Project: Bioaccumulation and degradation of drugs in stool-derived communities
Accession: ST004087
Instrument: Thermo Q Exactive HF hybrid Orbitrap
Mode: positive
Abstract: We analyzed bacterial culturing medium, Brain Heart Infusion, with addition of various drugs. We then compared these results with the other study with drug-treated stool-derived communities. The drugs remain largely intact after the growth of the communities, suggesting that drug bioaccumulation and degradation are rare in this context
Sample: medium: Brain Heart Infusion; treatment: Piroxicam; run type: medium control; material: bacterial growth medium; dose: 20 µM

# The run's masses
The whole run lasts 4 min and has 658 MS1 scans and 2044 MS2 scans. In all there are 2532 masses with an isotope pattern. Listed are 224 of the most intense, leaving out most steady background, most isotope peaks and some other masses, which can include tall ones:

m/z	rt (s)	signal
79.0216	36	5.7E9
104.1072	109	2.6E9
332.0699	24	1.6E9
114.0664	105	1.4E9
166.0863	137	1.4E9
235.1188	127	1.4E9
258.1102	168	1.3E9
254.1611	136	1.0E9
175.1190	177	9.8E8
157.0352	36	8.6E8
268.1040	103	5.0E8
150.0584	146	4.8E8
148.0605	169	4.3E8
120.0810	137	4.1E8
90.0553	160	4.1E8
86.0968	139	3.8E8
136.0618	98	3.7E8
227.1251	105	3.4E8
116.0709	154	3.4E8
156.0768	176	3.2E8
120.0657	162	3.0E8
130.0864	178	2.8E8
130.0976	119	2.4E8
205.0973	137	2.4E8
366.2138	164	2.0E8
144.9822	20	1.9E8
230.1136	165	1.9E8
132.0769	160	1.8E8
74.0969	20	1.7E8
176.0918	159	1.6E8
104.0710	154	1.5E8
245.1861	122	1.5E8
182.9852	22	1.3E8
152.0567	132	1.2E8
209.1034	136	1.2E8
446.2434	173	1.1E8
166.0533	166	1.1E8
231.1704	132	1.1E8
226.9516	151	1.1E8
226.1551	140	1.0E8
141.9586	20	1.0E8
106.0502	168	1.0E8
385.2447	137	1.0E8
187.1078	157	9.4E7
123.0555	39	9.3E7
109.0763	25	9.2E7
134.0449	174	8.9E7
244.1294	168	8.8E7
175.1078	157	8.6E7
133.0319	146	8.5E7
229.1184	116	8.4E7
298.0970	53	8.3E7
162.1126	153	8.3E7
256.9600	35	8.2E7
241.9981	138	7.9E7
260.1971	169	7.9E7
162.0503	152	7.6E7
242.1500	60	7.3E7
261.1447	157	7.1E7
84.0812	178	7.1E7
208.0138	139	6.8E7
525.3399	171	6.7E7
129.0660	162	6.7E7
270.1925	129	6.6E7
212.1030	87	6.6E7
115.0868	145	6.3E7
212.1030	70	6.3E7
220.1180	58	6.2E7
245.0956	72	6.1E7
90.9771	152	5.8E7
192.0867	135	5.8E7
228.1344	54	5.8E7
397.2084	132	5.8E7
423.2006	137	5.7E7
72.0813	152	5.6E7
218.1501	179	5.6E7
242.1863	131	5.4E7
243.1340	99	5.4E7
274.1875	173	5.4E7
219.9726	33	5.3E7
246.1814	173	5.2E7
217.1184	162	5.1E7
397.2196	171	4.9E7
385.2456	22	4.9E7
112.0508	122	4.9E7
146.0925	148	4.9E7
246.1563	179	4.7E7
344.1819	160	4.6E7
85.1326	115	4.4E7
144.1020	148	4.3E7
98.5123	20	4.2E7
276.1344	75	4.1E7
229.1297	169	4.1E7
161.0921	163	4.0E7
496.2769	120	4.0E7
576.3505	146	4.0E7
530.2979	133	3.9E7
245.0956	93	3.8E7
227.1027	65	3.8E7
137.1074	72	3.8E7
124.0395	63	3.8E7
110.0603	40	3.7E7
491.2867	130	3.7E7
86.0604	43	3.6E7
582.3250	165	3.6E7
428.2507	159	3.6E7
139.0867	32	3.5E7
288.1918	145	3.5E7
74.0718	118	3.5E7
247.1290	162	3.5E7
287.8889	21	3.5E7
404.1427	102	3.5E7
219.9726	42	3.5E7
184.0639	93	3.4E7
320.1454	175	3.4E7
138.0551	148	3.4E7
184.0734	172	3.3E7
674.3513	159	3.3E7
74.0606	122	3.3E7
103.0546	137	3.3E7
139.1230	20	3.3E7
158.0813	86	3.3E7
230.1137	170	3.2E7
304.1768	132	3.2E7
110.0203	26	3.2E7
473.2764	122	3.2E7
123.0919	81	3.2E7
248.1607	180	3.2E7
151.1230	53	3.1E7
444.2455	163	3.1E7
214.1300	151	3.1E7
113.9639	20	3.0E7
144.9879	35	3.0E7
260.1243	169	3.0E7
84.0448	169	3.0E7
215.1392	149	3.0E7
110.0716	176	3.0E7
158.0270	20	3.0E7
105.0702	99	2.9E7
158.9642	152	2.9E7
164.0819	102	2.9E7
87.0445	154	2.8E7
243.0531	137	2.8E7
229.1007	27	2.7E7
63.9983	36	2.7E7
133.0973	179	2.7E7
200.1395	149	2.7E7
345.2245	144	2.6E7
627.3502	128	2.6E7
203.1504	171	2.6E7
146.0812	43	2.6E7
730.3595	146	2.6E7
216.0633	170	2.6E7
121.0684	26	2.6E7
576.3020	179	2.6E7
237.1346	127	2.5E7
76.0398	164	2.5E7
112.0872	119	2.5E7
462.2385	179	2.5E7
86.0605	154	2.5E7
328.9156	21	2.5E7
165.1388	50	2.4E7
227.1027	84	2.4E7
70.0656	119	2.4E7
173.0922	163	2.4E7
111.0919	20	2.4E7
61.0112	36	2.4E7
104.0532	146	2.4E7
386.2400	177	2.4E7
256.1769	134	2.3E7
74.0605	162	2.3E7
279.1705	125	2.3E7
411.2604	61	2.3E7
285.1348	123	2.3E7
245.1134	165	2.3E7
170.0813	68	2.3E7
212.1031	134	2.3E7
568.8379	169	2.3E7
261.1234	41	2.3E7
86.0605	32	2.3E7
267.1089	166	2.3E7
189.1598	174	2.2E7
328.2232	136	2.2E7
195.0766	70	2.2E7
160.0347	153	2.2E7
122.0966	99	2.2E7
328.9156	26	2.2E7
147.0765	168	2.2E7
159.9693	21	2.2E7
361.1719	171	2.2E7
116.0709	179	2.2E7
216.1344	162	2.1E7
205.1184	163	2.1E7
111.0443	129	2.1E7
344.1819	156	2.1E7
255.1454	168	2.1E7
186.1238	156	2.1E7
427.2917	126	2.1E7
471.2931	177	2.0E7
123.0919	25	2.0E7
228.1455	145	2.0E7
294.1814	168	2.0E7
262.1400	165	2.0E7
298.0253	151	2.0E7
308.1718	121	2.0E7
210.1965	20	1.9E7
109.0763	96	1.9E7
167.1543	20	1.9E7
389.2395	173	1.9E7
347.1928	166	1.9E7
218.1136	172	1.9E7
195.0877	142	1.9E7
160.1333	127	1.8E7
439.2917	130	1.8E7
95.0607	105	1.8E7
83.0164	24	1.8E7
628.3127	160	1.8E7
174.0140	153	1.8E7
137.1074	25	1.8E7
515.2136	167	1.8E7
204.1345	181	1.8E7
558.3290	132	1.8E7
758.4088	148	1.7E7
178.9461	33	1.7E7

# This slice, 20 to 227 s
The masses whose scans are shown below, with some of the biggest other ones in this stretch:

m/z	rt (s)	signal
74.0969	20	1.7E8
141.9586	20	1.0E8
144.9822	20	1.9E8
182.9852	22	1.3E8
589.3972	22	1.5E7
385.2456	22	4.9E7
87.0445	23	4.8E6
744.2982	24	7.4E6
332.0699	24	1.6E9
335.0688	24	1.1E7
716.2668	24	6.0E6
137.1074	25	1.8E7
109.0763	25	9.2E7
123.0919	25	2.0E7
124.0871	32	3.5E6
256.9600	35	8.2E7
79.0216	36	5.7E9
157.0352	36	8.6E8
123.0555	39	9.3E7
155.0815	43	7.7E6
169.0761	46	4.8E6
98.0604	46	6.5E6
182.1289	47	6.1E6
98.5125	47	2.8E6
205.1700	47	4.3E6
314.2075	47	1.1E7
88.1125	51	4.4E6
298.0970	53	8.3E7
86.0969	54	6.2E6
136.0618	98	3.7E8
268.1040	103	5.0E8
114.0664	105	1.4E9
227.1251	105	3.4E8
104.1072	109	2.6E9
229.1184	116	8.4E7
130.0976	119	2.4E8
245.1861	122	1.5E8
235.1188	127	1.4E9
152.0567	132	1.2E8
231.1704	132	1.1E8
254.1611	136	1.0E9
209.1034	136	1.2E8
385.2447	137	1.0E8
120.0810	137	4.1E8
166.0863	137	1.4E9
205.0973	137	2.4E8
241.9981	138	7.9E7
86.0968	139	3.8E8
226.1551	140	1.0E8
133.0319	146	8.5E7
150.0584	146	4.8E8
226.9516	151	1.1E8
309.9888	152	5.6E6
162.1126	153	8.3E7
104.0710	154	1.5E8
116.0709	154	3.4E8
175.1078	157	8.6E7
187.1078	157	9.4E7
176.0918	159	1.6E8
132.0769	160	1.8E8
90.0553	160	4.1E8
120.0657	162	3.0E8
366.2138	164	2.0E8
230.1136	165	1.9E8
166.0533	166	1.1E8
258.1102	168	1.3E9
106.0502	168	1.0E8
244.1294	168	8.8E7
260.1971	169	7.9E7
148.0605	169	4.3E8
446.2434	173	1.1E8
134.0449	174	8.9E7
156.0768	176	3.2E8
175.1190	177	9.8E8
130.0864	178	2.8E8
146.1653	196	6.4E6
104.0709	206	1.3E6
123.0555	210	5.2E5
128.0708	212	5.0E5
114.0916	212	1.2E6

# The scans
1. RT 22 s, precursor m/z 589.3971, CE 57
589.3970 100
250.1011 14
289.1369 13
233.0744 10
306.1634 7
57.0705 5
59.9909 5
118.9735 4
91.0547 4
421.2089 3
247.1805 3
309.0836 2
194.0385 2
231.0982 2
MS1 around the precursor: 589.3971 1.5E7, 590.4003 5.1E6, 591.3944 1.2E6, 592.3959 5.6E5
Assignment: Assigned product ions: 289.1369 C16H21N2OS+, 250.1011 C12H16N3OS+, 233.0744 C12H13N2OS+. C33H57N4OS2+; most likely C33H56N4OS2 as [M+H]+. No structure assigned. Estimated probability 0.92. Likely class: Thioethers.
Structure candidates for C33H56N4OS2 [M+H]+, most likely first:
  CCCCCCCCSc1nc(Nc2cc(C(C)(C)C)c(O)c(C(C)(C)C)c2)nc(SCCCCCCCC)n1 (0.48)
  something else (0.52)

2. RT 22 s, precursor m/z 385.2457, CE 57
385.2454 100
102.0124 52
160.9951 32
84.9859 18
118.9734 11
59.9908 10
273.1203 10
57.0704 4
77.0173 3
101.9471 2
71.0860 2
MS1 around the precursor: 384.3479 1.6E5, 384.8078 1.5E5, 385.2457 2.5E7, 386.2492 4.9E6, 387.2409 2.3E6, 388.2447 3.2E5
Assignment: Assigned ions: 118.9734 C2H3N2S2+, 84.9859 C2HN2S+. C19H37N4S2+; most likely C19H36N4S2 as [M+H]+. No structure assigned. Estimated probability 0.99.
Structure candidates for C19H36N4S2 [M+H]+, most likely first:
  4,6-bis(octylsulfanyl)-1,3,5-triazin-2-amine, CCCCCCCCSc1nc(N)nc(SCCCCCCCC)n1 (0.27)
  6-(dioctylamino)-1H-1,3,5-triazine-2,4-dithione, CCCCCCCCN(CCCCCCCC)c1nc(=S)[nH]c(=S)[nH]1 (0.15)
  something else (0.58)

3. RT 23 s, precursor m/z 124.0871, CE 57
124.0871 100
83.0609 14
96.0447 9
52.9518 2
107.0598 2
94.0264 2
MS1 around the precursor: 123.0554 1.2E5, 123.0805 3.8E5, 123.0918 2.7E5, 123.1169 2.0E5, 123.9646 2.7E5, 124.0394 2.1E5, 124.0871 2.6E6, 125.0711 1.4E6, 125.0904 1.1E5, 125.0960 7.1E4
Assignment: Composition C6H10N3+; not identified further. Estimated probability 0.92.

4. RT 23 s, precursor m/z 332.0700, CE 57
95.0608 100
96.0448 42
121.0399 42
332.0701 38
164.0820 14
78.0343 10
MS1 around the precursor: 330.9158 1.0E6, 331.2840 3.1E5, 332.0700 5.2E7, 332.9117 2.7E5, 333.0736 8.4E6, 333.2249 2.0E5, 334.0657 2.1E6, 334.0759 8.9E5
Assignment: Neutral formula C15H13N3O4S ([M+H]+); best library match Piroxicam, SMILES c1ccc(NC(=O)C2=C(O)c3ccccc3S(=O)(=O)N2C)nc1. Alternative with the same formula: CN1C(C(=O)Nc2ccccn2)C(=O)c2ccccc2S1(=O)=O.

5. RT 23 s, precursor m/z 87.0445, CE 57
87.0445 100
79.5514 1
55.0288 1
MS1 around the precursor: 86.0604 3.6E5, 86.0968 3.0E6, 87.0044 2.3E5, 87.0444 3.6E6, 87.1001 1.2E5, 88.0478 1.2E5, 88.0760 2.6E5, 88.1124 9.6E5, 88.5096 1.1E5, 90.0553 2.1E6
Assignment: Tentative composition C4H7O2+. Possibly formed in the source.

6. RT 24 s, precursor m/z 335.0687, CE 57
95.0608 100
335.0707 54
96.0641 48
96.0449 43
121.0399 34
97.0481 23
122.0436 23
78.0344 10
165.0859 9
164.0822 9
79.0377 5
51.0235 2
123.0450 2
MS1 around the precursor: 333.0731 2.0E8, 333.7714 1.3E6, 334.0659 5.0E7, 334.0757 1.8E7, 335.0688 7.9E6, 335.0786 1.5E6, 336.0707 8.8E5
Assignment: Small ions: 96.0449 C5H6NO+, 95.0608 C5H7N2+, 78.0344 C5H4N+. No confident formula. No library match.

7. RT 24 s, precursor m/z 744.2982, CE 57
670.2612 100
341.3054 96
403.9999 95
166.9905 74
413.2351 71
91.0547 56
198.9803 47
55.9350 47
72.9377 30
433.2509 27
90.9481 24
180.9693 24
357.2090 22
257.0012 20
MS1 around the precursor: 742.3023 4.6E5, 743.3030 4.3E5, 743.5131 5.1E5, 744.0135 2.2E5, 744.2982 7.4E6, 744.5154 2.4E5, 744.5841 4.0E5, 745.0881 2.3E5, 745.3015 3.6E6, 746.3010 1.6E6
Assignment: Small ions: 91.0547 C7H7+. Possible markers: 91.0547 (benzyl or tropylium). No confident formula. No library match.

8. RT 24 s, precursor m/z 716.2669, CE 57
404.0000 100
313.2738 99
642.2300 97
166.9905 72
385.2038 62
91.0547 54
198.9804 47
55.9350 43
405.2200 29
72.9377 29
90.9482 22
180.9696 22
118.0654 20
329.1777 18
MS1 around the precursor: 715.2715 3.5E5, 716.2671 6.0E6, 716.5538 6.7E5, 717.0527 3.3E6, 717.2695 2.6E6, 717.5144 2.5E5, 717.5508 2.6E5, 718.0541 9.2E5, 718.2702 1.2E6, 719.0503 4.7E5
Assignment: Small ions: 118.0654 C8H8N+, 91.0547 C7H7+. Possible markers: 91.0547 (benzyl or tropylium). No confident formula. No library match.

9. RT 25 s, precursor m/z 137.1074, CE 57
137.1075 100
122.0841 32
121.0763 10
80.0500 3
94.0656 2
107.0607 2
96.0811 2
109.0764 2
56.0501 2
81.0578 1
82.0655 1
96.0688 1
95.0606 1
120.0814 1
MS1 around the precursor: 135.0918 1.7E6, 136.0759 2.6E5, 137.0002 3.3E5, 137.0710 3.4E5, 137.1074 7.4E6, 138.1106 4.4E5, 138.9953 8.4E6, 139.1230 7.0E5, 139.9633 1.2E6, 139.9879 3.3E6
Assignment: Assigned ions: 121.0763 C7H9N2+, 109.0764 C6H9N2+, 107.0607 C6H7N2+, 96.0811 C6H10N+, 94.0656 C6H8N+, 80.0500 C5H6N+. C8H13N2+; most likely C8H12N2 as [M+H]+. No structure assigned. Estimated probability 1.00. Likely class: Diazines.
Structure candidates for C8H12N2 [M+H]+, most likely first:
  3-Ethyl-2,5-dimethylpyrazine, CCc1nc(C)cnc1C (0.42)
  2-ethyl-3,5-dimethylpyrazine, CCc1ncc(C)nc1C (0.25)
  5-Ethyl-2,3-dimethylpyrazine, CCc1cnc(C)c(C)n1 (0.14)
  2,6-Diethylpyrazine, CCc1cncc(CC)n1 (0.06)
  something else (0.13)

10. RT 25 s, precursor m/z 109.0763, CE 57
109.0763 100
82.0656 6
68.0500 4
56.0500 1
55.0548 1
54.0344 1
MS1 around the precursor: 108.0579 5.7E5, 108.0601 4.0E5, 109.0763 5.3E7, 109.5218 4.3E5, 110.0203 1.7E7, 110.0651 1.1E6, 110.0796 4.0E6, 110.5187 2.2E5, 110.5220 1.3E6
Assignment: Fragment formulas: 82.0656 C5H8N+, 68.0500 C4H6N+. Composition C6H9N2+; not identified further. Estimated probability 1.00.

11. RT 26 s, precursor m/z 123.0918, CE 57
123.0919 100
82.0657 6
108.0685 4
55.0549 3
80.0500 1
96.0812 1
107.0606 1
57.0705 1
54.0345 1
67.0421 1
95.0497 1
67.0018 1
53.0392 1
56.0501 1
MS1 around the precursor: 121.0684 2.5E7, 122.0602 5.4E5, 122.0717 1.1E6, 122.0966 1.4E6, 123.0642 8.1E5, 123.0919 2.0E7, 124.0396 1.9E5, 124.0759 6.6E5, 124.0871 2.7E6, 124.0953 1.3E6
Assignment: Assigned product ions: 82.0657 C5H8N+, 80.0500 C5H6N+, 55.0549 C4H7+. Composition C7H11N2+; not identified further. Estimated probability 1.00. Likely class: Diazines. Possibly formed in the source.

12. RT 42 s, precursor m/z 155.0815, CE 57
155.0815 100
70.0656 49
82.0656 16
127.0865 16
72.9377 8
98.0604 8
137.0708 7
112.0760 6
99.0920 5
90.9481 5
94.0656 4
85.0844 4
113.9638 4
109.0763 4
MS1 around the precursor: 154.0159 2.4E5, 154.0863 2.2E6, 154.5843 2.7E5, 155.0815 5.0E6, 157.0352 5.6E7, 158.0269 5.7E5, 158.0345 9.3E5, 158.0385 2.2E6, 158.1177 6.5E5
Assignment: Mass differences fit H2O to 137.0708, CO to 127.0865, HNCO to 112.0760. Peaks explained: 82.0656 C5H8N+, 70.0656 C4H8N+. [M+H]+ of C7H10N2O2; probably Cyclo-prolylglycine, O=C1NCC(=O)N2CCCC12 or a near isomer. Estimated probability 0.79.

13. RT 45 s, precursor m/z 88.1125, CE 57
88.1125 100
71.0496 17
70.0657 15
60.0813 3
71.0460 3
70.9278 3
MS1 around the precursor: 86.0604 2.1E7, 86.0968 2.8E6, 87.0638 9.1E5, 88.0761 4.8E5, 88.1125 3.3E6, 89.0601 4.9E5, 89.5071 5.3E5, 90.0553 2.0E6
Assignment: Mass differences fit C2H4 to 60.0813. Composition C5H14N+; not identified further. A better scan would help confirm this.

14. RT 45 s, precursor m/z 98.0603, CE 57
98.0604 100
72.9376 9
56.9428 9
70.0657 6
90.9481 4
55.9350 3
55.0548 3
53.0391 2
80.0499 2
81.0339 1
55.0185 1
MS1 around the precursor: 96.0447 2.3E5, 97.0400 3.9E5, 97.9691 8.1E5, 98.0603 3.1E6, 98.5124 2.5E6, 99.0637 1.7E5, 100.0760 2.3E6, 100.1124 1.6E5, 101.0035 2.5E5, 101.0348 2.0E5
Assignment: Mass differences fit CO to 70.0657, HNCO to 55.0548. Fragments: 70.0657 C4H8N+, 55.0548 C4H7+. Composition C5H8NO+; not identified further. Possibly formed in the source. The spectrum may be mixed.

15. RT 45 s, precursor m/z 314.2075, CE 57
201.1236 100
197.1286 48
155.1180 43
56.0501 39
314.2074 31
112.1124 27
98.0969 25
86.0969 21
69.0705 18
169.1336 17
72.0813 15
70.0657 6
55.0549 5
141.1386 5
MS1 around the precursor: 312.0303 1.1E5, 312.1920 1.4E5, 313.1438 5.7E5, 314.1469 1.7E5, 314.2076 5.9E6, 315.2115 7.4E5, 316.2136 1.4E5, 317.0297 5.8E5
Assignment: Fragment formulas: 201.1236 C9H17N2O3+, 197.1286 C10H17N2O2+. C15H28N3O4+; most likely C15H27N3O4 as [M+H]+. No structure assigned. Estimated probability 0.79. Likely class: Carboxylic acids and derivatives.

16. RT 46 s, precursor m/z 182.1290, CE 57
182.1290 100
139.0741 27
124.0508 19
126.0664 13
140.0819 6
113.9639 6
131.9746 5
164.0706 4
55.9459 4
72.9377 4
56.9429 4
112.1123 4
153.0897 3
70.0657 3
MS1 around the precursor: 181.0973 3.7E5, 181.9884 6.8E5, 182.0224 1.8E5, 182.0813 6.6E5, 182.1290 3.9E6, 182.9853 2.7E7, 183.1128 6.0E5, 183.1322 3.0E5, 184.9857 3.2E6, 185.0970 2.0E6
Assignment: Mass differences fit C3H6 to 140.0819, C4H8 to 126.0664. Assigned product ions: 126.0664 C5H8N3O+, 124.0508 C5H6N3O+. C9H16N3O+; most likely C9H15N3O as [M+H]+. No structure assigned. Estimated probability 0.86.

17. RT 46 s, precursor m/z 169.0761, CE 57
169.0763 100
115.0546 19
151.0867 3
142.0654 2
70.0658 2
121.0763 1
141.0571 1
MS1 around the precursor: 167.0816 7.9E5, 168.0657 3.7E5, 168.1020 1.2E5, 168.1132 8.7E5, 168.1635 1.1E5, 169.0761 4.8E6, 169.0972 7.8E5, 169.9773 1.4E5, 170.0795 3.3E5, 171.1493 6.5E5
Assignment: Mass differences fit HCN to 142.0654. Assigned product ions: 142.0654 C10H8N+, 115.0546 C9H7+. [M+H]+ of C11H8N2; a weak lead is Norharman, c1ccc2c(c1)[nH]c1cnccc12 or something close to it. Estimated probability 0.54. Likely class: Indoles and derivatives.
Structure candidates for C11H8N2 [M+H]+, most likely first:
  Norharman, c1ccc2c(c1)[nH]c1cnccc12 (0.38)
  5-Carboline, c1ccc2c(c1)[nH]c1ccncc12 (0.04)
  something else (0.58)

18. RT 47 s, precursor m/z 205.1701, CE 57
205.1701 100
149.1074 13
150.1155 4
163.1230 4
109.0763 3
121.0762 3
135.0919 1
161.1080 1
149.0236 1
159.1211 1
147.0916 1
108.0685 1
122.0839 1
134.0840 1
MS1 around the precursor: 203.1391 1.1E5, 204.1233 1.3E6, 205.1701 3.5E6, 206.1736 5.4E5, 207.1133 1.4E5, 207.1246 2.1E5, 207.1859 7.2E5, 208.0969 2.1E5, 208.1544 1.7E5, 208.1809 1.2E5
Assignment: Mass differences fit C3H6 to 163.1230, C4H8 to 149.1074. Peaks explained: 163.1230 C10H15N2+, 149.1074 C9H13N2+. C13H21N2+; most likely C13H20N2 as [M+H]+. No structure assigned. Estimated probability 0.85.

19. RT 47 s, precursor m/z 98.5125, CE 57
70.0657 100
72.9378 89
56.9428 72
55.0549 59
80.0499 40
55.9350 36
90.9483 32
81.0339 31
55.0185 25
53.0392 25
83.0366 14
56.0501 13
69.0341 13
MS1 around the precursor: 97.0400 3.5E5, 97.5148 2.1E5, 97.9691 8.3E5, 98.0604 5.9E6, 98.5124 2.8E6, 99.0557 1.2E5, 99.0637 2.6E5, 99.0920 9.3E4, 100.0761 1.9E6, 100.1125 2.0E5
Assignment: No confident formula. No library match. The spectrum may be mixed.

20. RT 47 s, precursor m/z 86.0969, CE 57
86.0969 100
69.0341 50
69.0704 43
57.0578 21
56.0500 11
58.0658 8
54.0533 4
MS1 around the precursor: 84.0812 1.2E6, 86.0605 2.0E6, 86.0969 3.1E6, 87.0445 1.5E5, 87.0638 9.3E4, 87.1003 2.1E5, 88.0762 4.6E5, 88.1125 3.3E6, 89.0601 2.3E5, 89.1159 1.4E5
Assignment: Mass differences fit NH3 to 69.0704, C2H4 to 58.0658. Assigned ions: 69.0704 C5H9+, 58.0658 C3H8N+, 56.0500 C3H6N+. C5H12N+; most likely C5H11N as [M+H]+. No structure assigned. Estimated probability 0.79.
Structure candidates for C5H11N [M+H]+, most likely first:
  pentan-2-imine, CCCC(C)=N (0.15)
  Piperidine, C1CCNCC1 (0.10)
  something else (0.75)

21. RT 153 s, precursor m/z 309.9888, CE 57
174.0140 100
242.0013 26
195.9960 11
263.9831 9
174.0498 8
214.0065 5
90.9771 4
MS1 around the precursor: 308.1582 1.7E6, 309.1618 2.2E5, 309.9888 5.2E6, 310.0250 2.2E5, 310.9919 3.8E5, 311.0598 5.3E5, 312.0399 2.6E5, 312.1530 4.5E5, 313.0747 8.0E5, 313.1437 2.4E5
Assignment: Formula candidates: C7H9N3O7PS+, score 0.11. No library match.

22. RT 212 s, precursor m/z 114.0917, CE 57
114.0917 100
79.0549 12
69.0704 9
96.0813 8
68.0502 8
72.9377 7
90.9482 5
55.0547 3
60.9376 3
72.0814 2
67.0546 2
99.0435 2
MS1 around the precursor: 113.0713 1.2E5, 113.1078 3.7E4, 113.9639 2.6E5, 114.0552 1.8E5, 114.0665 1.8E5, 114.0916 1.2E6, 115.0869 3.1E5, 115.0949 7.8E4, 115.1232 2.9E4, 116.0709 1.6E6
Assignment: Assigned ions: 96.0813 C6H10N+, 79.0549 C6H7+, 72.0814 C4H10N+, 69.0704 C5H9+, 68.0502 C4H6N+, 55.0547 C4H7+. Composition C6H12NO+; not identified further. Estimated probability 1.00.

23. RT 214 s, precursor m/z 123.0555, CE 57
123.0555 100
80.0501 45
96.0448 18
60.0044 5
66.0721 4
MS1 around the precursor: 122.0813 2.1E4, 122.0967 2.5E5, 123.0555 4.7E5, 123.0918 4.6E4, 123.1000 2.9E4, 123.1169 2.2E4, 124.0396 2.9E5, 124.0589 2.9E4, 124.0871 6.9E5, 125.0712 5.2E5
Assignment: Assigned ions: 96.0448 C5H6NO+, 80.0501 C5H6N+. C6H7N2O+; most likely C6H6N2O as [M+H]+. No structure assigned. Estimated probability 0.92.

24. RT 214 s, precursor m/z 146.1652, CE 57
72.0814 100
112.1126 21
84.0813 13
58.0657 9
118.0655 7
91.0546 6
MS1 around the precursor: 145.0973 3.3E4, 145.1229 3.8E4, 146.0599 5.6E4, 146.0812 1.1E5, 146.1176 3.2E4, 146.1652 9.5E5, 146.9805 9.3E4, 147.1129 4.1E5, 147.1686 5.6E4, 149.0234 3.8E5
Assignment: Best structure, with high confidence: spermidine, NCCCCNCCCN (C7H19N3, [M+H]+). Estimated probability 0.93. Likely class: Organonitrogen compounds.
Structure candidates for C7H19N3 [M+H]+, most likely first:
  spermidine, NCCCCNCCCN (0.93)
  something else (0.07)

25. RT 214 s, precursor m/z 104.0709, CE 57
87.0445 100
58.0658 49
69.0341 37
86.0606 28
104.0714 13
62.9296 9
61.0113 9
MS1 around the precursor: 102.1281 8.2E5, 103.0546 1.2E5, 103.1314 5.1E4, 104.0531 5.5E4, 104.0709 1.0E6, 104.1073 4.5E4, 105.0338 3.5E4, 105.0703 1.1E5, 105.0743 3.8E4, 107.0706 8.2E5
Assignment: Peaks explained: 87.0445 C4H7O2+, 69.0341 C4H5O+, 58.0658 C3H8N+. C4H10NO2+; most likely C4H9NO2 as [M+H]+. No structure assigned. Estimated probability 0.93.
Structure candidates for C4H9NO2 [M+H]+, most likely first:
  gamma-Aminobutyric acid, NCCCC(=O)O (0.44)
  something else (0.56)

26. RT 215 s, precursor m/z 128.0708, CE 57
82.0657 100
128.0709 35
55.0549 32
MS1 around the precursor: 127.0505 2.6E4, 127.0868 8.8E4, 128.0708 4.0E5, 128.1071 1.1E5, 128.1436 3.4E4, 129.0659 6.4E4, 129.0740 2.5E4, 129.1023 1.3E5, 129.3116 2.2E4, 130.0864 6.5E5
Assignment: Assigned product ions: 82.0657 C5H8N+, 55.0549 C4H7+. Composition C6H10NO2+; not identified further. Estimated probability 1.00.
Structure candidates, most likely first:
  O=C(O)C1=NCCCC1 as [M+H]+ (0.31)
  Isoguvacine, O=C(O)C1=CCNCC1 as [M+H]+ (0.07)
  O=C(O)C1CCC(O)CN1 as [M+H-H2O]+ (0.04)
  4-Methylene-proline, C=C1CNC(C(=O)O)C1 as [M+H]+ (0.04)
  something else (0.54)

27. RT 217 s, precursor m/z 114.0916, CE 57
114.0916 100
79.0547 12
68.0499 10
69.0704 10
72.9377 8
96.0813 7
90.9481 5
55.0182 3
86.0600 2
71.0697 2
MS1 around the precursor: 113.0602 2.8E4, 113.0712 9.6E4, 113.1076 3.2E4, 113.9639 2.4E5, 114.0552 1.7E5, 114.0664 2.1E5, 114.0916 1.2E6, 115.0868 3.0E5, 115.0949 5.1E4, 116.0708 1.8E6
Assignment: Fragment formulas: 79.0547 C6H7+, 69.0704 C5H9+, 68.0499 C4H6N+. Composition C6H12NO+; not identified further. Estimated probability 1.00.

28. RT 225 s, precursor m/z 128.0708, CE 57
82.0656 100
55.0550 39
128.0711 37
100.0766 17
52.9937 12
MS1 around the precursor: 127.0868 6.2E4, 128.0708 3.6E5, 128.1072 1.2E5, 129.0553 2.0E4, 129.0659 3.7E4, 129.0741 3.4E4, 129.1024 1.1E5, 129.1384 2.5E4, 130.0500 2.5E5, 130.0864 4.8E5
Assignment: Assigned ions: 100.0766 C5H10NO+, 82.0656 C5H8N+, 55.0550 C4H7+. Composition C6H10NO2+; not identified further. Estimated probability 1.00.
Structure candidates, most likely first:
  O=C(O)C1=NCCCC1 as [M+H]+ (0.31)
  Isoguvacine, O=C(O)C1=CCNCC1 as [M+H]+ (0.07)
  O=C(O)C1CCC(O)CN1 as [M+H-H2O]+ (0.04)
  4-Methylene-proline, C=C1CNC(C(=O)O)C1 as [M+H]+ (0.04)
  something else (0.54)

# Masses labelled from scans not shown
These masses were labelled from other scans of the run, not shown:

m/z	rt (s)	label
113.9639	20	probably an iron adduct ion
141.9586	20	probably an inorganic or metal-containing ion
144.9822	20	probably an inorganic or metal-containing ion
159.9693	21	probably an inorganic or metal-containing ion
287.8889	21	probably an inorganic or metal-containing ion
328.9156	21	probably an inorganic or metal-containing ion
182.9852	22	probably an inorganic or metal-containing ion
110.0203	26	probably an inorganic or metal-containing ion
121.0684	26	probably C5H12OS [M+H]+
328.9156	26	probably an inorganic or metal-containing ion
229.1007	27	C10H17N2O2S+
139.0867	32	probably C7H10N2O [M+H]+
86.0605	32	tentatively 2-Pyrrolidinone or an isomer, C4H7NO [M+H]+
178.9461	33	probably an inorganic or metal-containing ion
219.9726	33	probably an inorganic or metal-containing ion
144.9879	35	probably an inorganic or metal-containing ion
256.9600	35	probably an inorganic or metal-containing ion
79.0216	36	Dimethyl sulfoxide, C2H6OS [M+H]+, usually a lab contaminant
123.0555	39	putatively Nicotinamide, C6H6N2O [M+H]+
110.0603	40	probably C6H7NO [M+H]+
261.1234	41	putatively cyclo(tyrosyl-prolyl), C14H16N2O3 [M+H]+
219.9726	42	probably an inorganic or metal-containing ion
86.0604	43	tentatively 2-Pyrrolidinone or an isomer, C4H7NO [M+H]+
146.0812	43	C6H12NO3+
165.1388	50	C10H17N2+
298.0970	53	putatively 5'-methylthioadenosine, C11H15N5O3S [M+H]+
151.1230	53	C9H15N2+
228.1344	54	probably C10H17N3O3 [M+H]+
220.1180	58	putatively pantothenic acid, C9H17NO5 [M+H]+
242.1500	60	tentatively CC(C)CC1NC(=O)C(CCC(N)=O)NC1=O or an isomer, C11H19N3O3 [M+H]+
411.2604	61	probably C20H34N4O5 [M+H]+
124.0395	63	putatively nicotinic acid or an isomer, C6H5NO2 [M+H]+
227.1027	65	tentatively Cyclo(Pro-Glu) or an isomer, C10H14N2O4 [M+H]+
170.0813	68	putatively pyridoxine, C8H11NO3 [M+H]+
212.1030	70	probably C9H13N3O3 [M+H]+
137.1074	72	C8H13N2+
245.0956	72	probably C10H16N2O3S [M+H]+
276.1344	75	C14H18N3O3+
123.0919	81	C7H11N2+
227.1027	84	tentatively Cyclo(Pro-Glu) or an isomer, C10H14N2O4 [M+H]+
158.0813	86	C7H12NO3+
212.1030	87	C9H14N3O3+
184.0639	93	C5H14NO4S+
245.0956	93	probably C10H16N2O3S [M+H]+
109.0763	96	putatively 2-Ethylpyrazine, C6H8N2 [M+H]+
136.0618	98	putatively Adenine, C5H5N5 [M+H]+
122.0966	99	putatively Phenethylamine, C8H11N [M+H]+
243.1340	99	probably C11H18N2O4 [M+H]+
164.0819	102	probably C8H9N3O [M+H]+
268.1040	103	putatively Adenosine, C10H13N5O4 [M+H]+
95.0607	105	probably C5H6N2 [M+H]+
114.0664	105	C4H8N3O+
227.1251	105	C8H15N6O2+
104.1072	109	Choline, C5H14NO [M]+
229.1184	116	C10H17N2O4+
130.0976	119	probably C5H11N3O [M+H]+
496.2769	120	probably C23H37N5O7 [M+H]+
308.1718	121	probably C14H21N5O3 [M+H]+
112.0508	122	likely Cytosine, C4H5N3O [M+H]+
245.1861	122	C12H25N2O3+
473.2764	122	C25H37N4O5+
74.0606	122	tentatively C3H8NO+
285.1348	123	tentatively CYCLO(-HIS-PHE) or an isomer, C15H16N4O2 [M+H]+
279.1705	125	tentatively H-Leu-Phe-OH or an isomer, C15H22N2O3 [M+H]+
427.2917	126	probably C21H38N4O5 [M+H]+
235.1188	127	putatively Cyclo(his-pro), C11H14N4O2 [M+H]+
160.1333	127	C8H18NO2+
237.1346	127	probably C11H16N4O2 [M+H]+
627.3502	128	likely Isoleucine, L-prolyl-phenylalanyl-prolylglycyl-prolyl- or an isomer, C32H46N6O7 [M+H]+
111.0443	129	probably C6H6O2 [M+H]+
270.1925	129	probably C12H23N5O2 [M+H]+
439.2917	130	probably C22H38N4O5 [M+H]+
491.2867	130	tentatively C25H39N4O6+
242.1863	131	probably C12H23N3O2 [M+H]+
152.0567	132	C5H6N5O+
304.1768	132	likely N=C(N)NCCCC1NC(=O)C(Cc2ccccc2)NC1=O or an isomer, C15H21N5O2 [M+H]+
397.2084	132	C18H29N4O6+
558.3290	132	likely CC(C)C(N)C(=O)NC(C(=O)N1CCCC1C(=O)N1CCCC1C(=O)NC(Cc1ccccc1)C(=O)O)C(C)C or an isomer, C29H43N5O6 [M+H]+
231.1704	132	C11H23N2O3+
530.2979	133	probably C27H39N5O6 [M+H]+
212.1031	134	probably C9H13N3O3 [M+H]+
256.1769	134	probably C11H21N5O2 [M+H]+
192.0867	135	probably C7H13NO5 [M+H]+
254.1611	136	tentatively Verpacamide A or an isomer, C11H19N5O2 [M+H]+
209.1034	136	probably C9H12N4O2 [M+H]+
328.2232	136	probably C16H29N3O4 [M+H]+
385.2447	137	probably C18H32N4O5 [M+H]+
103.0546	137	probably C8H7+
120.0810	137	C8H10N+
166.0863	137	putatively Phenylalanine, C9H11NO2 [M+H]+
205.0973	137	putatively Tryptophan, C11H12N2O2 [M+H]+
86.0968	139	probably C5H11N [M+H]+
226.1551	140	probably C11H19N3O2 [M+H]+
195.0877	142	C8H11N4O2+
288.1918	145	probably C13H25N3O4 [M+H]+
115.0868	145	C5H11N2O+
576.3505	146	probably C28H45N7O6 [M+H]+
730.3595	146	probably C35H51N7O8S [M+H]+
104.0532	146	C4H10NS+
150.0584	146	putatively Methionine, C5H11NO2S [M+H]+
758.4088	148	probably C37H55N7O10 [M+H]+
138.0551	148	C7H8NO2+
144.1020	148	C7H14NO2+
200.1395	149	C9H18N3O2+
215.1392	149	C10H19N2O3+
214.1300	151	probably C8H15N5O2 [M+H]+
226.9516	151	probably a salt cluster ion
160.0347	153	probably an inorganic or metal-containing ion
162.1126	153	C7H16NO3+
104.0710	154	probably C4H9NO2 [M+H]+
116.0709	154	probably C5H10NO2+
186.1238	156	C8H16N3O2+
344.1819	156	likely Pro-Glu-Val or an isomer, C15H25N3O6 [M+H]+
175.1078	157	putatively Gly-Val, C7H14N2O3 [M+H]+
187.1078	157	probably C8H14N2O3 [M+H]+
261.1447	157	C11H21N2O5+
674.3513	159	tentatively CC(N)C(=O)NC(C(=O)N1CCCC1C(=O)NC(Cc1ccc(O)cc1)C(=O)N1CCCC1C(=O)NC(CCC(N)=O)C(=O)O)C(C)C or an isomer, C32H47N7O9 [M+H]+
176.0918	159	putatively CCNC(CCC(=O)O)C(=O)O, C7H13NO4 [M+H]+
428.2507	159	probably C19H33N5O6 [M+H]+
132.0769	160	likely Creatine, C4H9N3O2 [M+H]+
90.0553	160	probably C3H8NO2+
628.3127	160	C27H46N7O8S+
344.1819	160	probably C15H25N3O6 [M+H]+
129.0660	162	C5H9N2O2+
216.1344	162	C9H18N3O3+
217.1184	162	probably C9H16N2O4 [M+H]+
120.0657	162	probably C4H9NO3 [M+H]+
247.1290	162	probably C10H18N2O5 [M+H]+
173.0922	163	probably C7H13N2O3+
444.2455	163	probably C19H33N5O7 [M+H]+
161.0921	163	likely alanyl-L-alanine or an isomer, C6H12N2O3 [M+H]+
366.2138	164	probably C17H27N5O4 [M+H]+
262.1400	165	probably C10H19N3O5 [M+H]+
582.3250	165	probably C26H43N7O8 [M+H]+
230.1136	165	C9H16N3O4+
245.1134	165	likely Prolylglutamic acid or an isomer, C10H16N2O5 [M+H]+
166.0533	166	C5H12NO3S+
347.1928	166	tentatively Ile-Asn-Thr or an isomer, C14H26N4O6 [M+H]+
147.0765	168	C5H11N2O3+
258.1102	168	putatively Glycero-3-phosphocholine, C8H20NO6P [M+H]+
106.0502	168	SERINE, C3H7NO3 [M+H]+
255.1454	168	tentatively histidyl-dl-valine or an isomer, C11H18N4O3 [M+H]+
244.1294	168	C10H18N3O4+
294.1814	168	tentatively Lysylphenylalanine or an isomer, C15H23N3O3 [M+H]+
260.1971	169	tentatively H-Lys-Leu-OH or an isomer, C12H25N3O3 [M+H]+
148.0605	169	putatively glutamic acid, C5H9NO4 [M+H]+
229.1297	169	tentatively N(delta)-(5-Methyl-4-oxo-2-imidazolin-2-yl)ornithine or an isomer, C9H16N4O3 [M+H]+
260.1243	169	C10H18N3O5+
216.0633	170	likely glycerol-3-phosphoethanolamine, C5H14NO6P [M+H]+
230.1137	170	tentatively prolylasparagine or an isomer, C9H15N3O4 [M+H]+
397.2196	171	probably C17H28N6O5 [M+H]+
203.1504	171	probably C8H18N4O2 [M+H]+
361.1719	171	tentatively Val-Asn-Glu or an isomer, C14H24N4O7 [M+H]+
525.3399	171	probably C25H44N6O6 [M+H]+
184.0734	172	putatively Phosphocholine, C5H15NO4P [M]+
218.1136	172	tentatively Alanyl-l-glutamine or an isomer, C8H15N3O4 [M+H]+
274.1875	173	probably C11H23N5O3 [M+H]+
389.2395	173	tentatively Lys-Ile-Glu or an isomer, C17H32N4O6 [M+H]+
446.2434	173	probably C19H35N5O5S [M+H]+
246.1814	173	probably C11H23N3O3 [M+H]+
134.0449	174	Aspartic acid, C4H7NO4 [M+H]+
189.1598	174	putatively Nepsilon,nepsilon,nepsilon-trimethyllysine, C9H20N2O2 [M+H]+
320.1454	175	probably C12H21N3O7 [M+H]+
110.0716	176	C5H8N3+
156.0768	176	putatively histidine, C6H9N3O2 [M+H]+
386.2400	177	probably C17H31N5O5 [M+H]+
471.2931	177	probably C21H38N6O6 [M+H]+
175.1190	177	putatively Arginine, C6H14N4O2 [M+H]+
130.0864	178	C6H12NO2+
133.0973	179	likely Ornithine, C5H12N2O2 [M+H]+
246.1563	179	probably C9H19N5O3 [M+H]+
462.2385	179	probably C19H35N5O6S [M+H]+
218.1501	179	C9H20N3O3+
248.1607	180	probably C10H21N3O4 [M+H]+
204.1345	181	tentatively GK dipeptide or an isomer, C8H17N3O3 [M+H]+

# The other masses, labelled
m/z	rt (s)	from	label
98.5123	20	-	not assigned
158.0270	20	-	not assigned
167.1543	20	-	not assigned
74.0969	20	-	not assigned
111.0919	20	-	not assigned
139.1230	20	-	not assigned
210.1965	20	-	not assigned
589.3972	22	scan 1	probably C33H56N4OS2 [M+H]+
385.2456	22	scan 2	probably C19H36N4S2 [M+H]+
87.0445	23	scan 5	tentatively C4H7O2+
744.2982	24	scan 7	not assigned
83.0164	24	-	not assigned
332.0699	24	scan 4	putatively Piroxicam or an isomer, C15H13N3O4S [M+H]+
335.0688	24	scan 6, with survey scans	probably an isotope peak of 332.0699
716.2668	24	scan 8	not assigned
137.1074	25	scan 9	probably C8H12N2 [M+H]+
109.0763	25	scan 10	C6H9N2+
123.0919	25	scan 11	C7H11N2+
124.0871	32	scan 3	C6H10N3+
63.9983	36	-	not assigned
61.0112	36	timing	probably [M+H-H2O]+ of the molecule that gives 79.0216 (Dimethyl sulfoxide), usually a lab contaminant
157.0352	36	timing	probably [2M+H]+ of the molecule that gives 79.0216 (Dimethyl sulfoxide), usually a lab contaminant
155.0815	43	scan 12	likely Cyclo-prolylglycine or an isomer, C7H10N2O2 [M+H]+
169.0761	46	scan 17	tentatively Norharman or an isomer, C11H8N2 [M+H]+
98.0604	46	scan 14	probably C5H8NO+ (the spectrum may be mixed)
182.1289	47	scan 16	probably C9H15N3O [M+H]+
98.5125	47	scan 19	not assigned
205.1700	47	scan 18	probably C13H20N2 [M+H]+
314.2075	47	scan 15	probably C15H27N3O4 [M+H]+
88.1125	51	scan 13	probably C5H14N+
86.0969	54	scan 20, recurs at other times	probably C5H11N [M+H]+ (perhaps background, or a peak's tail)
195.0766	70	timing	probably [M+H-NH3]+ of the molecule that gives 212.1030 (C9H13N3O3)
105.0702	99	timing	probably [M+H-NH3]+ of the molecule that gives 122.0966 (putatively Phenethylamine)
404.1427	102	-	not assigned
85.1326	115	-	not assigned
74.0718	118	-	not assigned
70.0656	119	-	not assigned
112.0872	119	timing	probably [M+H-H2O]+ of the molecule that gives 130.0976 (C5H11N3O)
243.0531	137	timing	probably [M+K]+ of the molecule that gives 205.0973 (putatively Tryptophan)
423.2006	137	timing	probably [M+K]+ of the molecule that gives 385.2447 (C18H32N4O5)
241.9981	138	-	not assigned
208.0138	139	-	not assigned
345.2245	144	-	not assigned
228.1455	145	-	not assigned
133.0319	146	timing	probably [M+H-NH3]+ of the molecule that gives 150.0584 (putatively Methionine)
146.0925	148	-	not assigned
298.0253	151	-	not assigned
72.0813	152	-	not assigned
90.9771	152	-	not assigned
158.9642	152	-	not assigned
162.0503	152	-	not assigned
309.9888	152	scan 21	not assigned
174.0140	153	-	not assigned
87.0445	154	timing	probably [M+H-NH3]+ of the molecule that gives 104.0710 (C4H9NO2)
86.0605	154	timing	probably [M+H-H2O]+ of the molecule that gives 104.0710 (C4H9NO2)
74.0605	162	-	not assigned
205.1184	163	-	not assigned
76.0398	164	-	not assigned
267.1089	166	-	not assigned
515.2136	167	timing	probably [2M+H]+ of the molecule that gives 258.1102 (putatively Glycero-3-phosphocholine)
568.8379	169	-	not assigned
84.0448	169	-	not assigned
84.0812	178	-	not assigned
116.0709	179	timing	probably [M+H-NH3]+ of the molecule that gives 133.0973 (likely Ornithine)
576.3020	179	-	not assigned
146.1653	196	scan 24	spermidine, C7H19N3 [M+H]+
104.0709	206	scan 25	probably C4H9NO2 [M+H]+
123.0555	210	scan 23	probably C6H6N2O [M+H]+
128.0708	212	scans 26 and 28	C6H10NO2+
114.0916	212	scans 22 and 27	C6H12NO+

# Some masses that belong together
- At 36 s, 3 masses probably come from one molecule, Dimethyl sulfoxide (C2H6OS), usually a lab contaminant: 79.0216 [M+H]+, 61.0112 [M+H-H2O]+ and 157.0352 [2M+H]+.
- At 70 s, 2 masses probably come from one molecule, C9H13N3O3: 212.1030 [M+H]+ and 195.0766 [M+H-NH3]+.
- At 99 s, 2 masses probably come from one molecule, putatively Phenethylamine (C8H11N): 122.0966 [M+H]+ and 105.0702 [M+H-NH3]+.
- At 119 s, 2 masses probably come from one molecule, C5H11N3O: 130.0976 [M+H]+ and 112.0872 [M+H-H2O]+.
- At 137 s, 2 masses probably come from one molecule, C18H32N4O5: 385.2447 [M+H]+ and 423.2006 [M+K]+.
- At 137 s, 2 masses probably come from one molecule, putatively Tryptophan (C11H12N2O2): 205.0973 [M+H]+ and 243.0531 [M+K]+.
- At 146 s, 2 masses probably come from one molecule, putatively Methionine (C5H11NO2S): 150.0584 [M+H]+ and 133.0319 [M+H-NH3]+.
- At 154 s, 3 masses probably come from one molecule, C4H9NO2: 104.0710 [M+H]+, 86.0605 [M+H-H2O]+ and 87.0445 [M+H-NH3]+.
- At 168 s, 2 masses probably come from one molecule, putatively Glycero-3-phosphocholine (C8H20NO6P): 258.1102 [M+H]+ and 515.2136 [2M+H]+.
- At 179 s, 2 masses probably come from one molecule, likely Ornithine (C5H12N2O2): 133.0973 [M+H]+ and 116.0709 [M+H-NH3]+.